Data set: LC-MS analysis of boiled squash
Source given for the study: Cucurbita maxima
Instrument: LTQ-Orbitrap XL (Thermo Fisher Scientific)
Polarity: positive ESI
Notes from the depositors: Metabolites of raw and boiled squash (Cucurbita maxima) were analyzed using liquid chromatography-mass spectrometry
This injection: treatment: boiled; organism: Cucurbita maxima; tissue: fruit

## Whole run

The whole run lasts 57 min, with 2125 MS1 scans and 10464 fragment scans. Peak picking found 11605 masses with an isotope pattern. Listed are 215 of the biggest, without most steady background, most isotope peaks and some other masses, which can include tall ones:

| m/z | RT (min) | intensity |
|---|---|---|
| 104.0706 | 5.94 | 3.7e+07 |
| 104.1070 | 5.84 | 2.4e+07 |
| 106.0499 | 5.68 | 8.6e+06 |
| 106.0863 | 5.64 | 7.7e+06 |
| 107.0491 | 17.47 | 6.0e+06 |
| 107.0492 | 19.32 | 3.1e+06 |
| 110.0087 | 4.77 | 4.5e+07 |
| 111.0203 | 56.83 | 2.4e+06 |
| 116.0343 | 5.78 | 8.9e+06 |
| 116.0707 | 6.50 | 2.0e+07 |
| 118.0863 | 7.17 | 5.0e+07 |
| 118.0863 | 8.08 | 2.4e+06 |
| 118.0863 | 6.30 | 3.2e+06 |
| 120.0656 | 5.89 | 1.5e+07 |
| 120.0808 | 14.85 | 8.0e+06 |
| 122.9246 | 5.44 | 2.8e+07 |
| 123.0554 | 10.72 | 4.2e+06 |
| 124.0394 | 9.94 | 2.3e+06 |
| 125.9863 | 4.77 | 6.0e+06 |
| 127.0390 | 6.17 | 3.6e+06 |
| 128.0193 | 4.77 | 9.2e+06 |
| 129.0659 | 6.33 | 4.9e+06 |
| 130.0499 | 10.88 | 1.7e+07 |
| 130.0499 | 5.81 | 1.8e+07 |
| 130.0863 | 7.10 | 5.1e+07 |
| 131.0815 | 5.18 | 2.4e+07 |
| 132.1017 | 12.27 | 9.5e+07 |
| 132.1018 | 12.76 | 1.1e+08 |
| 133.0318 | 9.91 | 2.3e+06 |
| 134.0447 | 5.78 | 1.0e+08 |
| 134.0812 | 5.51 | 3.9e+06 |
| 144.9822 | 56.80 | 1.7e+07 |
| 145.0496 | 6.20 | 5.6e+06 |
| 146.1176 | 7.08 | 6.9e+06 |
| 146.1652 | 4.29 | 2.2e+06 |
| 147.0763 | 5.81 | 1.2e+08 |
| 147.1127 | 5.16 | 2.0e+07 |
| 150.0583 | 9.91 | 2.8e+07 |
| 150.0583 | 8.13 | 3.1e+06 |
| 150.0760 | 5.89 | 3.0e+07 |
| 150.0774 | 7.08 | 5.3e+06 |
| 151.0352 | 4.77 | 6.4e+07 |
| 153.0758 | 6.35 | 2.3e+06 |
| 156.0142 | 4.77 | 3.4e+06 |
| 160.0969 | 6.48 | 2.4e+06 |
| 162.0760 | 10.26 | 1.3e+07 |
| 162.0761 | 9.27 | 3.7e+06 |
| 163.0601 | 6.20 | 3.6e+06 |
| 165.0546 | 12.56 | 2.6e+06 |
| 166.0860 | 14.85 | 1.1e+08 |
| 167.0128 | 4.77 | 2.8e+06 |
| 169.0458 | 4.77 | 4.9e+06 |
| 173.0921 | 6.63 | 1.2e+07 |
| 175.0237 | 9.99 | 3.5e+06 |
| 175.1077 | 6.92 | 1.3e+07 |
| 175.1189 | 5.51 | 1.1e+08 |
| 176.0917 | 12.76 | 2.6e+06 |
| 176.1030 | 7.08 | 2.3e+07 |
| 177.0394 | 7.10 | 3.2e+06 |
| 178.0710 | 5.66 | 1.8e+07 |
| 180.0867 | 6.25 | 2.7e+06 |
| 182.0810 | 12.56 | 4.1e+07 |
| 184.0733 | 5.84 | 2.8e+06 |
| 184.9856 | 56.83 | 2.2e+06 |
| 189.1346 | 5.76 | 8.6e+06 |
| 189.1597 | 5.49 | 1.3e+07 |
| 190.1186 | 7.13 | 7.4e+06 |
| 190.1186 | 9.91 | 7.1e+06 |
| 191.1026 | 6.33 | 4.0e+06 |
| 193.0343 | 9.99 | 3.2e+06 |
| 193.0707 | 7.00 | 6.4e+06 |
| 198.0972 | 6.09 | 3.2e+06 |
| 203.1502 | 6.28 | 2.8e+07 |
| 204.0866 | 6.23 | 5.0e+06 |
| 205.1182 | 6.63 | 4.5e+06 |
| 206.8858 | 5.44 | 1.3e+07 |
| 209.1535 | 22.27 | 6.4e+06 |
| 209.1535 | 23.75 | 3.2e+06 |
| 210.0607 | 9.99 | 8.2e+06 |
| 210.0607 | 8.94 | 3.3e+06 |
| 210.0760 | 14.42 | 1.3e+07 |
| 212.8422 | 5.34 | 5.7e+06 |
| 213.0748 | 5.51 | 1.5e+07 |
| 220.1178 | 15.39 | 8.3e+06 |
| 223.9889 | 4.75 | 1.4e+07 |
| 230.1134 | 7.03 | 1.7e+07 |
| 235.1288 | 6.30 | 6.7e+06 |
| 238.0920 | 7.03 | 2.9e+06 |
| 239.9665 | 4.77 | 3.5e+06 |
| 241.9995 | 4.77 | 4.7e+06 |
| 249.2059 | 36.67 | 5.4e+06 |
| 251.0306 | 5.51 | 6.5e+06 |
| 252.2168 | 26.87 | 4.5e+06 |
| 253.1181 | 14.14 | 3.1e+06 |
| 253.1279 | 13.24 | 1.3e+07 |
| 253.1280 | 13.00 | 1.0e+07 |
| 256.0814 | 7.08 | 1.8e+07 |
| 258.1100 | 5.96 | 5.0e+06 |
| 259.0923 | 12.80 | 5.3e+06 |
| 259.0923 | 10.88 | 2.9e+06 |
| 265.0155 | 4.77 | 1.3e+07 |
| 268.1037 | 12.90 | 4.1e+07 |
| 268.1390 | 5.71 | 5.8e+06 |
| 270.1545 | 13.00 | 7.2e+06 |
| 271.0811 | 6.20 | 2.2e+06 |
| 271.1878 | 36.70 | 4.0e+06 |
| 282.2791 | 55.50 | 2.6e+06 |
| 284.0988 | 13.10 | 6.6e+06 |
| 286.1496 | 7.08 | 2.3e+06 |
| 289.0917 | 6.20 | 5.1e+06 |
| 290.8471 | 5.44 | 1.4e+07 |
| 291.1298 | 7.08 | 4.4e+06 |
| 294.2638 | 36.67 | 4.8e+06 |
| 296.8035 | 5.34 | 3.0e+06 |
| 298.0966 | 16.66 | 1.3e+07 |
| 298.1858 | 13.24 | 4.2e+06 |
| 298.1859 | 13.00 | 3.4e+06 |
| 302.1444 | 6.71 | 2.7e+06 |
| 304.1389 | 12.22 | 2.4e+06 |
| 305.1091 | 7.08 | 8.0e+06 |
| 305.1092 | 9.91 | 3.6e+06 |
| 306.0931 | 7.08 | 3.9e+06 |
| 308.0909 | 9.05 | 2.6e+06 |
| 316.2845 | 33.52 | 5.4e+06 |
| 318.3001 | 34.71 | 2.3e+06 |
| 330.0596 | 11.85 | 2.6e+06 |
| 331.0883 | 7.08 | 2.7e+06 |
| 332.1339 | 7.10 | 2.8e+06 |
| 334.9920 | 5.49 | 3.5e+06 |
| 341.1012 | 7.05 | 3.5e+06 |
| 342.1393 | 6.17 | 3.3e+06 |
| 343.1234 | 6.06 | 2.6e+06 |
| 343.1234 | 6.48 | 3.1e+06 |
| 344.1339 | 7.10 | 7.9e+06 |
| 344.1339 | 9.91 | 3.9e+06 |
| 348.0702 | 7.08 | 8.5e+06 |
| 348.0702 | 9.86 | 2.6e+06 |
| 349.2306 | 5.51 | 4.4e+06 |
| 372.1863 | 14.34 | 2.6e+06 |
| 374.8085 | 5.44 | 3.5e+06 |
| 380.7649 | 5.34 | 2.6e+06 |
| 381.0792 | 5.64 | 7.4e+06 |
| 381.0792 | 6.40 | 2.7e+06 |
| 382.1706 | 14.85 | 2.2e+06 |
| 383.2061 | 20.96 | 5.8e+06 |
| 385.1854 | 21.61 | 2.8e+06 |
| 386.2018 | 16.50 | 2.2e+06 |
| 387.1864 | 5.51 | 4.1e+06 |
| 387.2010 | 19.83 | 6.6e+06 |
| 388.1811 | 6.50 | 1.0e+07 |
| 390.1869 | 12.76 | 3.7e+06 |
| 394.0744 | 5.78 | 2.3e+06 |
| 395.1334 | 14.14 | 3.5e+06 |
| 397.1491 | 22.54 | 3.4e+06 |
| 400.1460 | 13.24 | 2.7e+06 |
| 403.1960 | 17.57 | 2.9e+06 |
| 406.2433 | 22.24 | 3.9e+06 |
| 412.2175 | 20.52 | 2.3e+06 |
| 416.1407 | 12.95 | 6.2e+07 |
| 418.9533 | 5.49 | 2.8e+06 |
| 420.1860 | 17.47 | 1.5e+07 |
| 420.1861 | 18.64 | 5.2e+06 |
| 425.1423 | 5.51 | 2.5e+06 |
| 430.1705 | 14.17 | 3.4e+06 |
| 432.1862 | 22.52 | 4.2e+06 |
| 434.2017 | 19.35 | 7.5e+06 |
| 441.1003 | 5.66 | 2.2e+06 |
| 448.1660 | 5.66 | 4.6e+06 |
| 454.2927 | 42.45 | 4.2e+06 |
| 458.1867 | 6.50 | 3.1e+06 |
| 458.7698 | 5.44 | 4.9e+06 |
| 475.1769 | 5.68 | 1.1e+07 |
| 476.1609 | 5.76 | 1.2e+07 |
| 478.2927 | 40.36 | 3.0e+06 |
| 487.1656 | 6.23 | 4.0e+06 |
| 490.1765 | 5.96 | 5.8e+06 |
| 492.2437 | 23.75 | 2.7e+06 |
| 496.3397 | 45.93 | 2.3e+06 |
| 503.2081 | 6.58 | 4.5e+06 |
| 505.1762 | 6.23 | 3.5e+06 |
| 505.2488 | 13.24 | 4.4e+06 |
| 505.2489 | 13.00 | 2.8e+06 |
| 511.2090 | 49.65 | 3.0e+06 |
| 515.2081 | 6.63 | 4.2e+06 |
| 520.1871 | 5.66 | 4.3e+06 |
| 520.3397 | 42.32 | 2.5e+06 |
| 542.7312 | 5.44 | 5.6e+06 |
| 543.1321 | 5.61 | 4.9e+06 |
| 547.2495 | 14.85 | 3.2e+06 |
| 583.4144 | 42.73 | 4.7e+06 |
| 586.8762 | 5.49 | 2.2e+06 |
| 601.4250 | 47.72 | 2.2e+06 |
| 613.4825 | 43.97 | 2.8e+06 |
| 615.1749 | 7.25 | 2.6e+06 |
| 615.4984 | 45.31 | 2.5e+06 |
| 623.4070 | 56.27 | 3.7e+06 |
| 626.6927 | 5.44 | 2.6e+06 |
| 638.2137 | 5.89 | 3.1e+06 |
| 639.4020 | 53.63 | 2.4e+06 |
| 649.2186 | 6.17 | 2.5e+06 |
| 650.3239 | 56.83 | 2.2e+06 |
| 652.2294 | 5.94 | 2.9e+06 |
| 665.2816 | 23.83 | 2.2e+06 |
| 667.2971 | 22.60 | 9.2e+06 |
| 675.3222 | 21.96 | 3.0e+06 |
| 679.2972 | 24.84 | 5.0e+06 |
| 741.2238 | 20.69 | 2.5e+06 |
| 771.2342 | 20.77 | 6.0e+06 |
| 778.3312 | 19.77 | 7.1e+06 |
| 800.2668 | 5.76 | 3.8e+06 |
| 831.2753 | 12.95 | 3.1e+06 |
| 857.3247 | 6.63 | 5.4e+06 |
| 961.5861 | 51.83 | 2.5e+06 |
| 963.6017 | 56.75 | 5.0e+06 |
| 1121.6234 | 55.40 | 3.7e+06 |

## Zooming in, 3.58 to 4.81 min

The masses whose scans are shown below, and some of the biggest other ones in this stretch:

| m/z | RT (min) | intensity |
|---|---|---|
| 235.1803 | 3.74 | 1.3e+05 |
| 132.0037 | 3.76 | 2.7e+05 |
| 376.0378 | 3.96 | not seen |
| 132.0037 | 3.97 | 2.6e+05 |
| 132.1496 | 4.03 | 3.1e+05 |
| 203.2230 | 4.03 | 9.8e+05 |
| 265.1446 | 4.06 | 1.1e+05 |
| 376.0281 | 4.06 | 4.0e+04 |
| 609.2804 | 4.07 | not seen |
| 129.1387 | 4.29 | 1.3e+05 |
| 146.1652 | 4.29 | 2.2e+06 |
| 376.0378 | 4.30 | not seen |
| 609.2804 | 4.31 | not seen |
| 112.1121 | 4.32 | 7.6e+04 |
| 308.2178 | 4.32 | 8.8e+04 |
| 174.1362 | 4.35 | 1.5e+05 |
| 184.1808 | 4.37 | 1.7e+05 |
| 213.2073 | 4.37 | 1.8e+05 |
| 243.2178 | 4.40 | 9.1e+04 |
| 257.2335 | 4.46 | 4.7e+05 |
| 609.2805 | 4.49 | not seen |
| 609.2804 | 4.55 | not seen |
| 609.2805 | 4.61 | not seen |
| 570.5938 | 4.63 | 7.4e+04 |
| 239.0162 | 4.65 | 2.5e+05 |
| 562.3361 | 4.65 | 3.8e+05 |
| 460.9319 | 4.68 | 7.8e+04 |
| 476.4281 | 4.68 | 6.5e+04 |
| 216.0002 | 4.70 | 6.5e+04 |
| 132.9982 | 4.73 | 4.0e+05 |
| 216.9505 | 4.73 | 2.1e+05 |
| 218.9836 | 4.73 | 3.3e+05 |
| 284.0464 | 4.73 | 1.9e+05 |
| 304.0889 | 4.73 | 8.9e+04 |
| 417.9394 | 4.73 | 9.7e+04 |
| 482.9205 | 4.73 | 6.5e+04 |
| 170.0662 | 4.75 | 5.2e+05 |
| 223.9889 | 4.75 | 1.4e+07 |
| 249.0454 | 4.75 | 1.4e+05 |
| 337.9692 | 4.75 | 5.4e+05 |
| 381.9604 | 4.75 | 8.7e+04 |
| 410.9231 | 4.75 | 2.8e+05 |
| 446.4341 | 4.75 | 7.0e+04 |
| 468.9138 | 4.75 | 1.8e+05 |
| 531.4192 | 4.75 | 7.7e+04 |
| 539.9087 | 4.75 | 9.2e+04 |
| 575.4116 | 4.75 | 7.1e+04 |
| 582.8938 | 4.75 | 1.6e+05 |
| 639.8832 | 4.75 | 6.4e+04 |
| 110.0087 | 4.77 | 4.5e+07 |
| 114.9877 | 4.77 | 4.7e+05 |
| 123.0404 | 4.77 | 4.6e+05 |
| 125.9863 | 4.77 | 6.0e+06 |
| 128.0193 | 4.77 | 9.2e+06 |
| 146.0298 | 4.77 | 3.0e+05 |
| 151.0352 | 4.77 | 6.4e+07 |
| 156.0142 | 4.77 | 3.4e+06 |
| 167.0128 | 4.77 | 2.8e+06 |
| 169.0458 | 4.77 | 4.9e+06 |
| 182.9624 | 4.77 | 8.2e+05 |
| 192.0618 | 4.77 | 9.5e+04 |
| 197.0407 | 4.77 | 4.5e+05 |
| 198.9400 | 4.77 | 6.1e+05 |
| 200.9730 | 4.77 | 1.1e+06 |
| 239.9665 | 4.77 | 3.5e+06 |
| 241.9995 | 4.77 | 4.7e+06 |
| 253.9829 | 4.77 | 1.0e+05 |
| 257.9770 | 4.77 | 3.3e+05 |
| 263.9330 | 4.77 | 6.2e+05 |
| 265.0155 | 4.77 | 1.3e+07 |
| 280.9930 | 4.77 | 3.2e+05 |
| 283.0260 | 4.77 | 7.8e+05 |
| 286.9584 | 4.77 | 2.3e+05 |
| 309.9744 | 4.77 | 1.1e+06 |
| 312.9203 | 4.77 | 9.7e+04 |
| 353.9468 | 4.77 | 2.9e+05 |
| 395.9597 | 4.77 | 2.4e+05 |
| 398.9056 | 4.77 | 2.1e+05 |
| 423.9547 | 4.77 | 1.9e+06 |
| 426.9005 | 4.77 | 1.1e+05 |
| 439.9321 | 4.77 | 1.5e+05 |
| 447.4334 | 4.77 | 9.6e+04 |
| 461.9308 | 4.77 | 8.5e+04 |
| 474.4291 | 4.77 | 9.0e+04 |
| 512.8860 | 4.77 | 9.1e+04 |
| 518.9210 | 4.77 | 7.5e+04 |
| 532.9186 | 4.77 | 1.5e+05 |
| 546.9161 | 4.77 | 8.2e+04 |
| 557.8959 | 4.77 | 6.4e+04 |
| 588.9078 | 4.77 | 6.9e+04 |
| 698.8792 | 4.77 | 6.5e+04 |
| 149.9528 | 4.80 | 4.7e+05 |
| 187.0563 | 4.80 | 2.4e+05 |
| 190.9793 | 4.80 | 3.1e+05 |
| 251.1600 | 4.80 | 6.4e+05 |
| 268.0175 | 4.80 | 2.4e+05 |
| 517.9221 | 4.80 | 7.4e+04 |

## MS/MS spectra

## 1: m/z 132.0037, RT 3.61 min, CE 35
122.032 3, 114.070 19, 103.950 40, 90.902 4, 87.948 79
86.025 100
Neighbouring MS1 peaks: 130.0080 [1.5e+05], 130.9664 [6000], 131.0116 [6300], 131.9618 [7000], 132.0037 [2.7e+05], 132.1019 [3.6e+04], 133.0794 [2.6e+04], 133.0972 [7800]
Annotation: Reads as inorganic or metal-containing ion. Confidence 0.80.

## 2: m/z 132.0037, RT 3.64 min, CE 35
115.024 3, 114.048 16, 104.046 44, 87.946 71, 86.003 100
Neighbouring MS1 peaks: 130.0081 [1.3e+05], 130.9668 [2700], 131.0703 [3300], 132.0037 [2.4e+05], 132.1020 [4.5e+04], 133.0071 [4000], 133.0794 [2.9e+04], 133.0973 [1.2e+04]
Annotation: Reads as inorganic or metal-containing ion. A better scan would help confirm this. Confidence 0.78.

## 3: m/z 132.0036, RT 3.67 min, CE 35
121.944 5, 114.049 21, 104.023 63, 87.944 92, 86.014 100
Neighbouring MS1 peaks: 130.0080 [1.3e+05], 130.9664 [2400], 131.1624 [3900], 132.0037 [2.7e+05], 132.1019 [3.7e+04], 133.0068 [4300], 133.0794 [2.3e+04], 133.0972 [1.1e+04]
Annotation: Reads as inorganic or metal-containing ion. A better scan would help confirm this. Confidence 0.78.

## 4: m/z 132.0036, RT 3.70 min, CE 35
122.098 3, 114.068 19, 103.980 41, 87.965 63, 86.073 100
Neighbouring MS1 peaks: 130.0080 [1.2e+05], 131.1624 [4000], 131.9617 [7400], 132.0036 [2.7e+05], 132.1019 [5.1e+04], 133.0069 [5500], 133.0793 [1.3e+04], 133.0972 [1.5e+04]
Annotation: Reads as inorganic or metal-containing ion. A better scan would help confirm this. Confidence 0.78.

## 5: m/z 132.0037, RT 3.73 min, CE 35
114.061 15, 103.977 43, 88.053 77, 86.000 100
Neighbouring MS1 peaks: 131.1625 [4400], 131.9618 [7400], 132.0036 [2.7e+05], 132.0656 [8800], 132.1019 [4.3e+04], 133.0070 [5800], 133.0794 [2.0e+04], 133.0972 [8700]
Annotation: Reads as inorganic or metal-containing ion. A better scan would help confirm this. Confidence 0.78.

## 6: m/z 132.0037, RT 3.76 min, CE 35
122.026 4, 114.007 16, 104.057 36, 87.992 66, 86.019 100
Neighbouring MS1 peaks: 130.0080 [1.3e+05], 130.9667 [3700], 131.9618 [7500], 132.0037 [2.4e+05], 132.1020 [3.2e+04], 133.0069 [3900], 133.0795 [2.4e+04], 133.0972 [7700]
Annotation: Reads as inorganic or metal-containing ion. A better scan would help confirm this. Confidence 0.78.

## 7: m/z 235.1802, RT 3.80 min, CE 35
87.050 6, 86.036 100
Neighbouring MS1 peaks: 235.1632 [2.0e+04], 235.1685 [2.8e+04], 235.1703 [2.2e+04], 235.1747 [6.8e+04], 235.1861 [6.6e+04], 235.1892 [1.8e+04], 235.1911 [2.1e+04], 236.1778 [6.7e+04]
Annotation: Tentative composition C14H23N2O+. Much of the strong signal is not assigned to this ion.

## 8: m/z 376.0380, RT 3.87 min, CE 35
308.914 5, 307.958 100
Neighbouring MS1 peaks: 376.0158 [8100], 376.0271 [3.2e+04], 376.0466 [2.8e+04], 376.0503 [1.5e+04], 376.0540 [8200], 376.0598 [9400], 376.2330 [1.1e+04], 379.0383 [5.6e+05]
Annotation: Tentative composition C15H17Cl3N3O2+. A better scan would help confirm this. Much of the strong signal is not assigned to this ion.

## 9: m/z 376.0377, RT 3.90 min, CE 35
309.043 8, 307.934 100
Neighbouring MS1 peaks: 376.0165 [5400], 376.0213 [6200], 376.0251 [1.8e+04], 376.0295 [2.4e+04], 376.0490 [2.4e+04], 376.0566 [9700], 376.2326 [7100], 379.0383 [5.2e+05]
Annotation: Tentative composition C15H17Cl3N3O2+. A better scan would help confirm this. Much of the strong signal is not assigned to this ion.

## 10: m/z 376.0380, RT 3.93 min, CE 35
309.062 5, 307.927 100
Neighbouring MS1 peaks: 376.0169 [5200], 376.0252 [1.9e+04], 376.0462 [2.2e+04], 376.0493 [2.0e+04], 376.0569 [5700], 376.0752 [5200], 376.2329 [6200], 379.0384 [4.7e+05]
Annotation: Tentative composition C15H17Cl3N3O2+. A better scan would help confirm this. Much of the strong signal is not assigned to this ion.

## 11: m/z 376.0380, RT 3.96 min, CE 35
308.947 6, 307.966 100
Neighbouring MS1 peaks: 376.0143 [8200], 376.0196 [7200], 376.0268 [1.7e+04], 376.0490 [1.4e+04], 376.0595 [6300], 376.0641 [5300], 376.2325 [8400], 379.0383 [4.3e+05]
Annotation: Tentatively Prochloraz, CCCN(CCOc1c(Cl)cc(Cl)cc1Cl)C(=O)n1ccnc1 (C15H16Cl3N3O2, [M+H]+). A better scan would help confirm this. Confidence 0.69.
Candidates for C15H16Cl3N3O2 [M+H]+, with the chance of each:
- 0.69 Prochloraz, CCCN(CCOc1c(Cl)cc(Cl)cc1Cl)C(=O)n1ccnc1
- 0.31 other

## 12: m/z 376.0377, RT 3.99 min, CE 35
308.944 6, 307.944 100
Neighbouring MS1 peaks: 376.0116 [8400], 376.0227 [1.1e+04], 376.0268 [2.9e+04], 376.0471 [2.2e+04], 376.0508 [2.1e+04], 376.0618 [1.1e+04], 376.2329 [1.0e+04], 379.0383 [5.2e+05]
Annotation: Tentative composition C15H17Cl3N3O2+. A better scan would help confirm this. Much of the strong signal is not assigned to this ion.

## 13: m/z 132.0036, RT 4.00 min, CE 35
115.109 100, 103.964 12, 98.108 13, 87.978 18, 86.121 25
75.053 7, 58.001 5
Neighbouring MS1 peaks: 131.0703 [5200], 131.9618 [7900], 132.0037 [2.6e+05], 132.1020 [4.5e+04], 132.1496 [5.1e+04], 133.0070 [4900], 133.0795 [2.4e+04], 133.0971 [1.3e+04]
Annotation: Reads as inorganic or metal-containing ion. A better scan would help confirm this. Confidence 0.78.

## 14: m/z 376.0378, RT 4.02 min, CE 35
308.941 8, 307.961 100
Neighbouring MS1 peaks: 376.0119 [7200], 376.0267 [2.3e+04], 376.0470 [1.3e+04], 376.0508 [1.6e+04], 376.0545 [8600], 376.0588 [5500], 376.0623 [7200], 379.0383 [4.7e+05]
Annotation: Tentative composition C15H17Cl3N3O2+. A better scan would help confirm this. Much of the strong signal is not assigned to this ion.

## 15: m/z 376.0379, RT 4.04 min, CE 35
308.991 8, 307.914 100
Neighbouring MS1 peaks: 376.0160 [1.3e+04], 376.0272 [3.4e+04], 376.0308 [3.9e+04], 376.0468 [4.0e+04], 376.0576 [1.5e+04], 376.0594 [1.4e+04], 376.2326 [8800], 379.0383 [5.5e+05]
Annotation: Tentative composition C15H17Cl3N3O2+. A better scan would help confirm this. Much of the strong signal is not assigned to this ion.

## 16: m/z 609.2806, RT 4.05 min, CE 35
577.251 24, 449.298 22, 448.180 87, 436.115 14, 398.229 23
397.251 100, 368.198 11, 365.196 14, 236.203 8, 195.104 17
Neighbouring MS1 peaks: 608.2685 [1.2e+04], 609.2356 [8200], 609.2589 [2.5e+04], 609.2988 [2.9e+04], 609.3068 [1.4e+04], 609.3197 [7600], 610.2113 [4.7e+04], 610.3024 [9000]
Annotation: Tentatively Reserpine, COC(=O)C1C2CC3c4[nH]c5cc(OC)ccc5c4CCN3CC2CC(OC(=O)c2cc(OC)c(OC)c(OC)c2)C1OC (C33H40N2O9, [M+H]+). A better scan would help confirm this. Confidence 0.52.
Candidates for C33H40N2O9 [M+H]+, with the chance of each:
- 0.52 Reserpine, COC(=O)C1C2CC3c4[nH]c5cc(OC)ccc5c4CCN3CC2CC(OC(=O)c2cc(OC)c(OC)c(OC)c2)C1OC
- 0.16 Methoserpidine, COC(=O)C1C2CC3c4[nH]c5ccc(OC)cc5c4CCN3CC2CC(OC(=O)c2cc(OC)c(OC)c(OC)c2)C1OC
- 0.32 other
Peak formulas, by exact mass:
- m/z 365.196 C20H29O6+
- m/z 448.180 C26H26NO6+
- m/z 577.251 C32H37N2O8+ (CH4O lost)

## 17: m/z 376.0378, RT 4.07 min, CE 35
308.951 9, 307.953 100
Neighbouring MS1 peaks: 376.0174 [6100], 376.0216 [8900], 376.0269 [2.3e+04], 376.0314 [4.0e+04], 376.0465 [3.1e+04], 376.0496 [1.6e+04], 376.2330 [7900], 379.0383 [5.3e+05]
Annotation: Tentative composition C15H17Cl3N3O2+. A better scan would help confirm this. Much of the strong signal is not assigned to this ion.

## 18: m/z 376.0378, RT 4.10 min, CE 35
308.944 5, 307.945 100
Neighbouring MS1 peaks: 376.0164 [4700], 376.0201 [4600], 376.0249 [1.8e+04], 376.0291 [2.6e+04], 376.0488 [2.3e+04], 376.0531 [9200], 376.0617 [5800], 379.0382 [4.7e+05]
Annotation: Tentative composition C15H17Cl3N3O2+. A better scan would help confirm this. Much of the strong signal is not assigned to this ion.

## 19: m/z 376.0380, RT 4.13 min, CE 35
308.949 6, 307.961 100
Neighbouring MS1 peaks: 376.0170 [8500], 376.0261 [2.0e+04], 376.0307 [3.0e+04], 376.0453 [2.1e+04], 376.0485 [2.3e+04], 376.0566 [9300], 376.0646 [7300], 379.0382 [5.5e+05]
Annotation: Tentative composition C15H17Cl3N3O2+. A better scan would help confirm this. Much of the strong signal is not assigned to this ion.

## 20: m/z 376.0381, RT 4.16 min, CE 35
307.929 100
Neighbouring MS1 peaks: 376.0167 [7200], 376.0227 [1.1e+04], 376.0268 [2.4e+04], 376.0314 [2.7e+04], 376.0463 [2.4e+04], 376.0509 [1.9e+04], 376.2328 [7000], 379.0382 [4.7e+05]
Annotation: Tentative composition C15H17Cl3N3O2+. A better scan would help confirm this. Much of the strong signal is not assigned to this ion.

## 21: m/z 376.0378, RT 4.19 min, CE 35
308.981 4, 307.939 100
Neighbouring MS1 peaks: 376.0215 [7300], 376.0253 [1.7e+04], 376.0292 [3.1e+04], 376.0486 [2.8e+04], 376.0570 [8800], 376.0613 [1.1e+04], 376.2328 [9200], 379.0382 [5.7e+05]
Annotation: Tentative composition C15H17Cl3N3O2+. A better scan would help confirm this. Much of the strong signal is not assigned to this ion.

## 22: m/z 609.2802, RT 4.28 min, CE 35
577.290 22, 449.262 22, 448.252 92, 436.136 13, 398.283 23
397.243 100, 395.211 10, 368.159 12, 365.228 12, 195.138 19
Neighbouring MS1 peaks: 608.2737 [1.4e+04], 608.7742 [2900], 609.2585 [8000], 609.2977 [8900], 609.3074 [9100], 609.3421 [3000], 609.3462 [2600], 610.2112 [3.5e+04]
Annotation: Tentative composition C33H41N2O9+. A better scan would help confirm this.

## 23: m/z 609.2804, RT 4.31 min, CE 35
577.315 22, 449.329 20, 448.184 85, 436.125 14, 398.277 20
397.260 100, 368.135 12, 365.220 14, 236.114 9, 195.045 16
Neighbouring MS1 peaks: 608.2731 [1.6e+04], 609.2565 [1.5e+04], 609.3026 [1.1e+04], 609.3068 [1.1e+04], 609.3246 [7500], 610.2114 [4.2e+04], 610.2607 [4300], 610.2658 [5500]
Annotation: Tentative composition C33H41N2O9+. A better scan would help confirm this.

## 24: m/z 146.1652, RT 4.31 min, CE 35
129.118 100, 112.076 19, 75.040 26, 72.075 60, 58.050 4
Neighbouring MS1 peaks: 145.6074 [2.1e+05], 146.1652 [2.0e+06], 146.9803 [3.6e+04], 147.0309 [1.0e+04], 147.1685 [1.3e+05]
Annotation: Tentative composition C7H20N3+. Much of the strong signal is not assigned to this ion.

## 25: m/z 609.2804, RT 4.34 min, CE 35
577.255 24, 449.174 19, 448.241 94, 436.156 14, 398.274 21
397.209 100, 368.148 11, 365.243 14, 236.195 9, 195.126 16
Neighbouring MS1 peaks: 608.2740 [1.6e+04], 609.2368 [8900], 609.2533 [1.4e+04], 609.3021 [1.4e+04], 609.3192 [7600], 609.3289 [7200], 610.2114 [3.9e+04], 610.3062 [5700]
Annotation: Tentatively Reserpine, COC(=O)C1C2CC3c4[nH]c5cc(OC)ccc5c4CCN3CC2CC(OC(=O)c2cc(OC)c(OC)c(OC)c2)C1OC (C33H40N2O9, [M+H]+). Confidence 0.56.
Candidates for C33H40N2O9 [M+H]+, with the chance of each:
- 0.56 Reserpine, COC(=O)C1C2CC3c4[nH]c5cc(OC)ccc5c4CCN3CC2CC(OC(=O)c2cc(OC)c(OC)c(OC)c2)C1OC
- 0.06 Methoserpidine, COC(=O)C1C2CC3c4[nH]c5ccc(OC)cc5c4CCN3CC2CC(OC(=O)c2cc(OC)c(OC)c(OC)c2)C1OC
- 0.38 other
Peak formulas, by exact mass:
- m/z 365.243 C20H33N2O4+
- m/z 368.148 C21H22NO5+
- m/z 436.156 C21H26NO9+
- m/z 577.255 C32H37N2O8+ (CH4O lost)

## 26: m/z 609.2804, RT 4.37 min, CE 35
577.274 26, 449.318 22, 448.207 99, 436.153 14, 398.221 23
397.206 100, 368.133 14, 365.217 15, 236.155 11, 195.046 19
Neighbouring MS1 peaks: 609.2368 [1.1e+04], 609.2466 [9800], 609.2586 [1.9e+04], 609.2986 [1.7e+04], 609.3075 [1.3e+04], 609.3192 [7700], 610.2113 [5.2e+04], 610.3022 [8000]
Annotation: Tentatively Reserpine, COC(=O)C1C2CC3c4[nH]c5cc(OC)ccc5c4CCN3CC2CC(OC(=O)c2cc(OC)c(OC)c(OC)c2)C1OC (C33H40N2O9, [M+H]+). Confidence 0.56. Class: Corynanthean-type alkaloids.
Candidates for C33H40N2O9 [M+H]+, with the chance of each:
- 0.56 Reserpine, COC(=O)C1C2CC3c4[nH]c5cc(OC)ccc5c4CCN3CC2CC(OC(=O)c2cc(OC)c(OC)c(OC)c2)C1OC
- 0.07 Methoserpidine, COC(=O)C1C2CC3c4[nH]c5ccc(OC)cc5c4CCN3CC2CC(OC(=O)c2cc(OC)c(OC)c(OC)c2)C1OC
- 0.37 other
Peak formulas, by exact mass:
- m/z 195.046 C13H7O2+
- m/z 365.217 C17H33O8+
- m/z 368.133 C17H22NO8+

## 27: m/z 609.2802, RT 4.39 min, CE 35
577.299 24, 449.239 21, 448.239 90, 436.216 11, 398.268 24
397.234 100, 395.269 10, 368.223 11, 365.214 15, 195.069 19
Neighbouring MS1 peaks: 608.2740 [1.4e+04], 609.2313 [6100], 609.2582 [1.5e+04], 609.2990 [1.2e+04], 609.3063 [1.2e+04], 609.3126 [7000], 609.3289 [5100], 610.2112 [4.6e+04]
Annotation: [M+H]+ of C33H40N2O9; probably Reserpine, COC(=O)C1C2CC3c4[nH]c5cc(OC)ccc5c4CCN3CC2CC(OC(=O)c2cc(OC)c(OC)c(OC)c2)C1OC or a near isomer. A better scan would help confirm this. Confidence 0.80.
Candidates for C33H40N2O9 [M+H]+, with the chance of each:
- 0.45 Reserpine, COC(=O)C1C2CC3c4[nH]c5cc(OC)ccc5c4CCN3CC2CC(OC(=O)c2cc(OC)c(OC)c(OC)c2)C1OC
- 0.17 Methoserpidine, COC(=O)C1C2CC3c4[nH]c5ccc(OC)cc5c4CCN3CC2CC(OC(=O)c2cc(OC)c(OC)c(OC)c2)C1OC
- 0.03 COC(=O)C1C2CC3c4[nH]c5cc(CO)ccc5c4CCN3CC2CC(OC(=O)c2cc(OC)c(OC)c(OC)c2)C1OC
- 0.35 other
Peak formulas, by exact mass:
- m/z 368.223 C23H30NO3+
- m/z 395.269 C25H35N2O2+
- m/z 398.268 C25H36NO3+
- m/z 436.216 C26H30NO5+

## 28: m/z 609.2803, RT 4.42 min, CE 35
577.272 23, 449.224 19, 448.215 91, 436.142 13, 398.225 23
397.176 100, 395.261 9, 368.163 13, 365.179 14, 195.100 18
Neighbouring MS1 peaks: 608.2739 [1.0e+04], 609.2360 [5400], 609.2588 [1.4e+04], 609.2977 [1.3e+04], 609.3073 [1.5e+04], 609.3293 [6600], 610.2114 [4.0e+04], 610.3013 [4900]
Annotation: Tentatively Reserpine, COC(=O)C1C2CC3c4[nH]c5cc(OC)ccc5c4CCN3CC2CC(OC(=O)c2cc(OC)c(OC)c(OC)c2)C1OC (C33H40N2O9, [M+H]+). A better scan would help confirm this. Confidence 0.53.
Candidates for C33H40N2O9 [M+H]+, with the chance of each:
- 0.53 Reserpine, COC(=O)C1C2CC3c4[nH]c5cc(OC)ccc5c4CCN3CC2CC(OC(=O)c2cc(OC)c(OC)c(OC)c2)C1OC
- 0.18 Methoserpidine, COC(=O)C1C2CC3c4[nH]c5ccc(OC)cc5c4CCN3CC2CC(OC(=O)c2cc(OC)c(OC)c(OC)c2)C1OC
- 0.04 COc1ccc2[nH]c3c(c2c1)CCN1CC2CC(OC(=O)c4cc(OC)c(OC)c(OC)c4)C(OC)C(OC(C)=O)C2CC31
- 0.03 COc1ccc2c3c([nH]c2c1)C1CC2C(CC(OC(=O)c4cc(OC)c(OC)c(OC)c4)C(OC)C2OC(C)=O)CN1CC3
- 0.03 COC(=O)C1C2CC3c4[nH]c5cc(CO)ccc5c4CCN3CC2CC(OC(=O)c2cc(OC)c(OC)c(OC)c2)C1OC
- 0.19 other
Peak formulas, by exact mass:
- m/z 195.100 C11H15O3+
- m/z 365.179 C16H29O9+
- m/z 368.163 C25H22NO2+
- m/z 436.142 C24H22NO7+
- m/z 449.224 C30H29N2O2+

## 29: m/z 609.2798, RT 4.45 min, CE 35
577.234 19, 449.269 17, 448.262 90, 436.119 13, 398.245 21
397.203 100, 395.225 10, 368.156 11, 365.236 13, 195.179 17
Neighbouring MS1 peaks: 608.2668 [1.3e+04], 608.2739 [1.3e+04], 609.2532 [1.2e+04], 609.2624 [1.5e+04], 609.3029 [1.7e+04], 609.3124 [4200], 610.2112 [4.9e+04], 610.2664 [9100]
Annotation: [M+H]+ of C33H40N2O9; probably Reserpine, COC(=O)C1C2CC3c4[nH]c5cc(OC)ccc5c4CCN3CC2CC(OC(=O)c2cc(OC)c(OC)c(OC)c2)C1OC or a near isomer. A better scan would help confirm this. Confidence 0.76.
Candidates for C33H40N2O9 [M+H]+, with the chance of each:
- 0.40 Reserpine, COC(=O)C1C2CC3c4[nH]c5cc(OC)ccc5c4CCN3CC2CC(OC(=O)c2cc(OC)c(OC)c(OC)c2)C1OC
- 0.15 Methoserpidine, COC(=O)C1C2CC3c4[nH]c5ccc(OC)cc5c4CCN3CC2CC(OC(=O)c2cc(OC)c(OC)c(OC)c2)C1OC
- 0.45 other
Peak formulas, by exact mass:
- m/z 397.203 C24H29O5+
- m/z 448.262 C32H34NO+
- m/z 449.269 C29H37O4+

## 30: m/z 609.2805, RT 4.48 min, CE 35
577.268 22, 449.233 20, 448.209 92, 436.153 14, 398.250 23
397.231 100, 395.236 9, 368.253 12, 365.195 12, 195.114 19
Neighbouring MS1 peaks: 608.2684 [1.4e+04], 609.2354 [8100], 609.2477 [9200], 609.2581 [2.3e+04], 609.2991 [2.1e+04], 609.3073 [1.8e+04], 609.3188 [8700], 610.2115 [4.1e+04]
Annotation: Ion formula C33H41N2O9+; adduct and structure open. A better scan would help confirm this. Confidence 0.93.
Peak formulas, by exact mass:
- m/z 195.114 C10H15N2O2+

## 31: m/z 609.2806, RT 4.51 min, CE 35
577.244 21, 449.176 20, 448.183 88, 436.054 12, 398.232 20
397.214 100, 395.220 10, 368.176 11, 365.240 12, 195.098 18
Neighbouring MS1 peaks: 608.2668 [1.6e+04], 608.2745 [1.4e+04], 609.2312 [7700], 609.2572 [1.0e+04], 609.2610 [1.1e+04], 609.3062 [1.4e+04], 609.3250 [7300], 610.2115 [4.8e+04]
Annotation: Tentatively Reserpine, COC(=O)C1C2CC3c4[nH]c5cc(OC)ccc5c4CCN3CC2CC(OC(=O)c2cc(OC)c(OC)c(OC)c2)C1OC (C33H40N2O9, [M+H]+). Confidence 0.56. Class: Corynanthean-type alkaloids.
Candidates for C33H40N2O9 [M+H]+, with the chance of each:
- 0.56 Reserpine, COC(=O)C1C2CC3c4[nH]c5cc(OC)ccc5c4CCN3CC2CC(OC(=O)c2cc(OC)c(OC)c(OC)c2)C1OC
- 0.07 Methoserpidine, COC(=O)C1C2CC3c4[nH]c5ccc(OC)cc5c4CCN3CC2CC(OC(=O)c2cc(OC)c(OC)c(OC)c2)C1OC
- 0.37 other
Peak formulas, by exact mass:
- m/z 195.098 C6H15N2O5+
- m/z 398.232 C24H32NO4+
- m/z 449.176 C30H25O4+

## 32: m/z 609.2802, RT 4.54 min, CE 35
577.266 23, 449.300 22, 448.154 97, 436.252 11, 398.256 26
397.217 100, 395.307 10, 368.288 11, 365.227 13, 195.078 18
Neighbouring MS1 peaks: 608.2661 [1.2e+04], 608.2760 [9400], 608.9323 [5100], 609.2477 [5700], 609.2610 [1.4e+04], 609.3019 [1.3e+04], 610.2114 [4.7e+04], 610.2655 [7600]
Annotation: Tentatively Reserpine, COC(=O)C1C2CC3c4[nH]c5cc(OC)ccc5c4CCN3CC2CC(OC(=O)c2cc(OC)c(OC)c(OC)c2)C1OC (C33H40N2O9, [M+H]+). Confidence 0.56.
Candidates for C33H40N2O9 [M+H]+, with the chance of each:
- 0.56 Reserpine, COC(=O)C1C2CC3c4[nH]c5cc(OC)ccc5c4CCN3CC2CC(OC(=O)c2cc(OC)c(OC)c(OC)c2)C1OC
- 0.06 Methoserpidine, COC(=O)C1C2CC3c4[nH]c5ccc(OC)cc5c4CCN3CC2CC(OC(=O)c2cc(OC)c(OC)c(OC)c2)C1OC
- 0.38 other
Peak formulas, by exact mass:
- m/z 195.078 C9H11N2O3+

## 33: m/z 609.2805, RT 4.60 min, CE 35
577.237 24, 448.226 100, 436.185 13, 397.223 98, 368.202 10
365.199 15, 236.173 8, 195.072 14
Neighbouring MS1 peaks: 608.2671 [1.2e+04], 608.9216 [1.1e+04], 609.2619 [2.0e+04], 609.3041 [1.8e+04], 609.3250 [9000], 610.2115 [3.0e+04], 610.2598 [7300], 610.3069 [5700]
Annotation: Tentatively Reserpine, COC(=O)C1C2CC3c4[nH]c5cc(OC)ccc5c4CCN3CC2CC(OC(=O)c2cc(OC)c(OC)c(OC)c2)C1OC (C33H40N2O9, [M+H]+). A better scan would help confirm this. Confidence 0.54.
Candidates for C33H40N2O9 [M+H]+, with the chance of each:
- 0.54 Reserpine, COC(=O)C1C2CC3c4[nH]c5cc(OC)ccc5c4CCN3CC2CC(OC(=O)c2cc(OC)c(OC)c(OC)c2)C1OC
- 0.18 Methoserpidine, COC(=O)C1C2CC3c4[nH]c5ccc(OC)cc5c4CCN3CC2CC(OC(=O)c2cc(OC)c(OC)c(OC)c2)C1OC
- 0.04 COc1ccc2[nH]c3c(c2c1)CCN1CC2CC(OC(=O)c4cc(OC)c(OC)c(OC)c4)C(OC)C(OC(C)=O)C2CC31
- 0.03 COc1ccc2c3c([nH]c2c1)C1CC2C(CC(OC(=O)c4cc(OC)c(OC)c(OC)c4)C(OC)C2OC(C)=O)CN1CC3
- 0.03 COC(=O)C1C2CC3c4[nH]c5cc(CO)ccc5c4CCN3CC2CC(OC(=O)c2cc(OC)c(OC)c(OC)c2)C1OC
- 0.18 other
Peak formulas, by exact mass:
- m/z 368.202 C26H26NO+
- m/z 397.223 C21H33O7+
- m/z 448.226 C31H30NO2+

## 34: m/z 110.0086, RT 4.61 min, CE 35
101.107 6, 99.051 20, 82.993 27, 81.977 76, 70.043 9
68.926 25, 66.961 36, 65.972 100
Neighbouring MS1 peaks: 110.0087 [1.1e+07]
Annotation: Reads as inorganic or metal-containing ion. Confidence 0.65.

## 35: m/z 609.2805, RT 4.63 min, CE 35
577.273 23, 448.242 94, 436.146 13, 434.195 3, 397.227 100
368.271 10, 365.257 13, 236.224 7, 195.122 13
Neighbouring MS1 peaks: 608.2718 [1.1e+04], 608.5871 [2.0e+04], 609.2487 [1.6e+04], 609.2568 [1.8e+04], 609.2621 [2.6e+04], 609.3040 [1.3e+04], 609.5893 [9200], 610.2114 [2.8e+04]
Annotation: Tentatively Reserpine, COC(=O)C1C2CC3c4[nH]c5cc(OC)ccc5c4CCN3CC2CC(OC(=O)c2cc(OC)c(OC)c(OC)c2)C1OC (C33H40N2O9, [M+H]+). A better scan would help confirm this. Confidence 0.58.
Candidates for C33H40N2O9 [M+H]+, with the chance of each:
- 0.58 Reserpine, COC(=O)C1C2CC3c4[nH]c5cc(OC)ccc5c4CCN3CC2CC(OC(=O)c2cc(OC)c(OC)c(OC)c2)C1OC
- 0.11 Methoserpidine, COC(=O)C1C2CC3c4[nH]c5ccc(OC)cc5c4CCN3CC2CC(OC(=O)c2cc(OC)c(OC)c(OC)c2)C1OC
- 0.31 other
Peak formulas, by exact mass:
- m/z 195.122 C8H19O5+
- m/z 365.257 C24H33N2O+
- m/z 397.227 C27H29N2O+

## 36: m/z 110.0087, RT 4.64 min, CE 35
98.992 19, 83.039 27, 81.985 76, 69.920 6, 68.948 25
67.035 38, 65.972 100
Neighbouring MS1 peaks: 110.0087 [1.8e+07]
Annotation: Reads as inorganic or metal-containing ion. Confidence 0.65.

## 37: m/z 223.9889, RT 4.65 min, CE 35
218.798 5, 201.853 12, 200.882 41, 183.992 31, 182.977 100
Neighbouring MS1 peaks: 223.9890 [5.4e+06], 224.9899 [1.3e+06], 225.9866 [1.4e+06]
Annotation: Reads as inorganic or metal-containing ion. Confidence 0.65.

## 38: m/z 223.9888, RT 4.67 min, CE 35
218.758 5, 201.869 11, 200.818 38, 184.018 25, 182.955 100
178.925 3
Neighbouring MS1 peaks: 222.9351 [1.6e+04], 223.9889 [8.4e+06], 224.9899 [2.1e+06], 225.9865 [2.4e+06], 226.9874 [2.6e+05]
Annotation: Reads as inorganic or metal-containing ion. A better scan would help confirm this. Confidence 0.78.

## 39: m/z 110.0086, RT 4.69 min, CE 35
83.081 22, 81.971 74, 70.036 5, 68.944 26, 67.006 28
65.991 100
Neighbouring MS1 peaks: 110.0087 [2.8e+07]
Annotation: Reads as inorganic or metal-containing ion. A better scan would help confirm this. Confidence 0.76.

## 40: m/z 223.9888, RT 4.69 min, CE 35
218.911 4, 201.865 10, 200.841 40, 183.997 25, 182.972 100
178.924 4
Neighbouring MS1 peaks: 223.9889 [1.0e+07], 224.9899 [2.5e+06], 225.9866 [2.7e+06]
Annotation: Reads as inorganic or metal-containing ion. Confidence 0.65.

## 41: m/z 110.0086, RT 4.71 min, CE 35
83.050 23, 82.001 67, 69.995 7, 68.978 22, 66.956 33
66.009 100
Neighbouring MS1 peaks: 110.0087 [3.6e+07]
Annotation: Reads as inorganic or metal-containing ion. A better scan would help confirm this. Confidence 0.77.

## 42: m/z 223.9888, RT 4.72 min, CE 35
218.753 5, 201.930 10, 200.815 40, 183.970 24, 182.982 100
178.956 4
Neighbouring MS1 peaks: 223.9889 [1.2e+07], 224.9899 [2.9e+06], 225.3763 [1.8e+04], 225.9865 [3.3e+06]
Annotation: Reads as inorganic or metal-containing ion. Confidence 0.65.

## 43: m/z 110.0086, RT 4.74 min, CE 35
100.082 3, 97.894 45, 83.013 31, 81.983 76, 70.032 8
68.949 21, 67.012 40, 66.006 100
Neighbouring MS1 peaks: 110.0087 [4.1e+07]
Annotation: Reads as inorganic or metal-containing ion. A better scan would help confirm this. Confidence 0.78.

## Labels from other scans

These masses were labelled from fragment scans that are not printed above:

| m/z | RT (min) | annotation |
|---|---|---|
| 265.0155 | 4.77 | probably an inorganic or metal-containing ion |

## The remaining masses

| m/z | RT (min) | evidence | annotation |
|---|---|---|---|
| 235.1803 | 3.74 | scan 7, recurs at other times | tentatively C14H23N2O+ (the spectrum may be mixed) (perhaps background, or a peak's tail) |
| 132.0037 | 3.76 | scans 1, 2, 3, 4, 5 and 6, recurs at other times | probably an inorganic or metal-containing ion (perhaps background, or a peak's tail) |
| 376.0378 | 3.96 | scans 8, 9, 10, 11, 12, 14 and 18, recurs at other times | tentatively Prochloraz, C15H16Cl3N3O2 [M+H]+ (not in the survey scan, so doubtful) (perhaps background, or a peak's tail) |
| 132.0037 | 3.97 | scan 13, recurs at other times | probably an inorganic or metal-containing ion (perhaps background, or a peak's tail) |
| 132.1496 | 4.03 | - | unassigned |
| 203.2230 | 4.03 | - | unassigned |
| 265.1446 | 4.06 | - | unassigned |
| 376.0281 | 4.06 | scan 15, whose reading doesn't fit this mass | unassigned |
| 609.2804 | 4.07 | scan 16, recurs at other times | tentatively Reserpine, C33H40N2O9 [M+H]+, often an added standard (not in the survey scan, so doubtful) (perhaps background, or a peak's tail) |
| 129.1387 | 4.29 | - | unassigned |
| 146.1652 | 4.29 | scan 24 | tentatively C7H20N3+ (the spectrum may be mixed) |
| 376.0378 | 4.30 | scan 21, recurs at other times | tentatively C15H17Cl3N3O2+ (the spectrum may be mixed) (not in the survey scan, so doubtful) (perhaps background, or a peak's tail) |
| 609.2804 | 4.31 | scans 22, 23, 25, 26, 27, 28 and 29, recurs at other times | likely Reserpine or an isomer, C33H40N2O9 [M+H]+, often an added standard (not in the survey scan, so doubtful) (perhaps background, or a peak's tail) |
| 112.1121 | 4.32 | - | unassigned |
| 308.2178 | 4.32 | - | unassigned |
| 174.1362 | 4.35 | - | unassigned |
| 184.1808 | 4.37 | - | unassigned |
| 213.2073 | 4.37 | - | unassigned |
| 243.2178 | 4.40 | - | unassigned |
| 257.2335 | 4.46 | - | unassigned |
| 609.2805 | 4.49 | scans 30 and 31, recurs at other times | tentatively Reserpine, C33H40N2O9 [M+H]+, often an added standard (not in the survey scan, so doubtful) (perhaps background, or a peak's tail) |
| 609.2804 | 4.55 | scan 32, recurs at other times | tentatively Reserpine, C33H40N2O9 [M+H]+, often an added standard (not in the survey scan, so doubtful) (perhaps background, or a peak's tail) |
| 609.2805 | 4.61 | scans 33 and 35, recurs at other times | tentatively Reserpine, C33H40N2O9 [M+H]+, often an added standard (not in the survey scan, so doubtful) (perhaps background, or a peak's tail) |
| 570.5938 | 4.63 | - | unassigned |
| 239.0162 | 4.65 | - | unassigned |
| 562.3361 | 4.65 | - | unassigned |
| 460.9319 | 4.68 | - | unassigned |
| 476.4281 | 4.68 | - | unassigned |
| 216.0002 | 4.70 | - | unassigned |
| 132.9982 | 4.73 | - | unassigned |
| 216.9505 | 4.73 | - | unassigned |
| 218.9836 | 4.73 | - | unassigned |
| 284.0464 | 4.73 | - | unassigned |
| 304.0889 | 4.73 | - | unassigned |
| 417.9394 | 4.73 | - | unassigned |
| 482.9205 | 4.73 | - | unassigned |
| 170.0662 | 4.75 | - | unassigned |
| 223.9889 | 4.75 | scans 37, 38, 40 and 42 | probably an inorganic or metal-containing ion |
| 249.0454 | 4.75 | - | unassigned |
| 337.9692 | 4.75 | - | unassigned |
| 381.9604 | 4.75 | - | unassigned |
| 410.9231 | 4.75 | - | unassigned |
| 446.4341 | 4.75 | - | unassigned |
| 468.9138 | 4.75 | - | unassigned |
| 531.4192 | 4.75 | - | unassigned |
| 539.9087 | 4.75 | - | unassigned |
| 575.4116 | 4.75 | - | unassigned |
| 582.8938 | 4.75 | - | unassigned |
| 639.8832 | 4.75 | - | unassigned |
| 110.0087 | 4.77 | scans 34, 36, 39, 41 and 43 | probably an inorganic or metal-containing ion |
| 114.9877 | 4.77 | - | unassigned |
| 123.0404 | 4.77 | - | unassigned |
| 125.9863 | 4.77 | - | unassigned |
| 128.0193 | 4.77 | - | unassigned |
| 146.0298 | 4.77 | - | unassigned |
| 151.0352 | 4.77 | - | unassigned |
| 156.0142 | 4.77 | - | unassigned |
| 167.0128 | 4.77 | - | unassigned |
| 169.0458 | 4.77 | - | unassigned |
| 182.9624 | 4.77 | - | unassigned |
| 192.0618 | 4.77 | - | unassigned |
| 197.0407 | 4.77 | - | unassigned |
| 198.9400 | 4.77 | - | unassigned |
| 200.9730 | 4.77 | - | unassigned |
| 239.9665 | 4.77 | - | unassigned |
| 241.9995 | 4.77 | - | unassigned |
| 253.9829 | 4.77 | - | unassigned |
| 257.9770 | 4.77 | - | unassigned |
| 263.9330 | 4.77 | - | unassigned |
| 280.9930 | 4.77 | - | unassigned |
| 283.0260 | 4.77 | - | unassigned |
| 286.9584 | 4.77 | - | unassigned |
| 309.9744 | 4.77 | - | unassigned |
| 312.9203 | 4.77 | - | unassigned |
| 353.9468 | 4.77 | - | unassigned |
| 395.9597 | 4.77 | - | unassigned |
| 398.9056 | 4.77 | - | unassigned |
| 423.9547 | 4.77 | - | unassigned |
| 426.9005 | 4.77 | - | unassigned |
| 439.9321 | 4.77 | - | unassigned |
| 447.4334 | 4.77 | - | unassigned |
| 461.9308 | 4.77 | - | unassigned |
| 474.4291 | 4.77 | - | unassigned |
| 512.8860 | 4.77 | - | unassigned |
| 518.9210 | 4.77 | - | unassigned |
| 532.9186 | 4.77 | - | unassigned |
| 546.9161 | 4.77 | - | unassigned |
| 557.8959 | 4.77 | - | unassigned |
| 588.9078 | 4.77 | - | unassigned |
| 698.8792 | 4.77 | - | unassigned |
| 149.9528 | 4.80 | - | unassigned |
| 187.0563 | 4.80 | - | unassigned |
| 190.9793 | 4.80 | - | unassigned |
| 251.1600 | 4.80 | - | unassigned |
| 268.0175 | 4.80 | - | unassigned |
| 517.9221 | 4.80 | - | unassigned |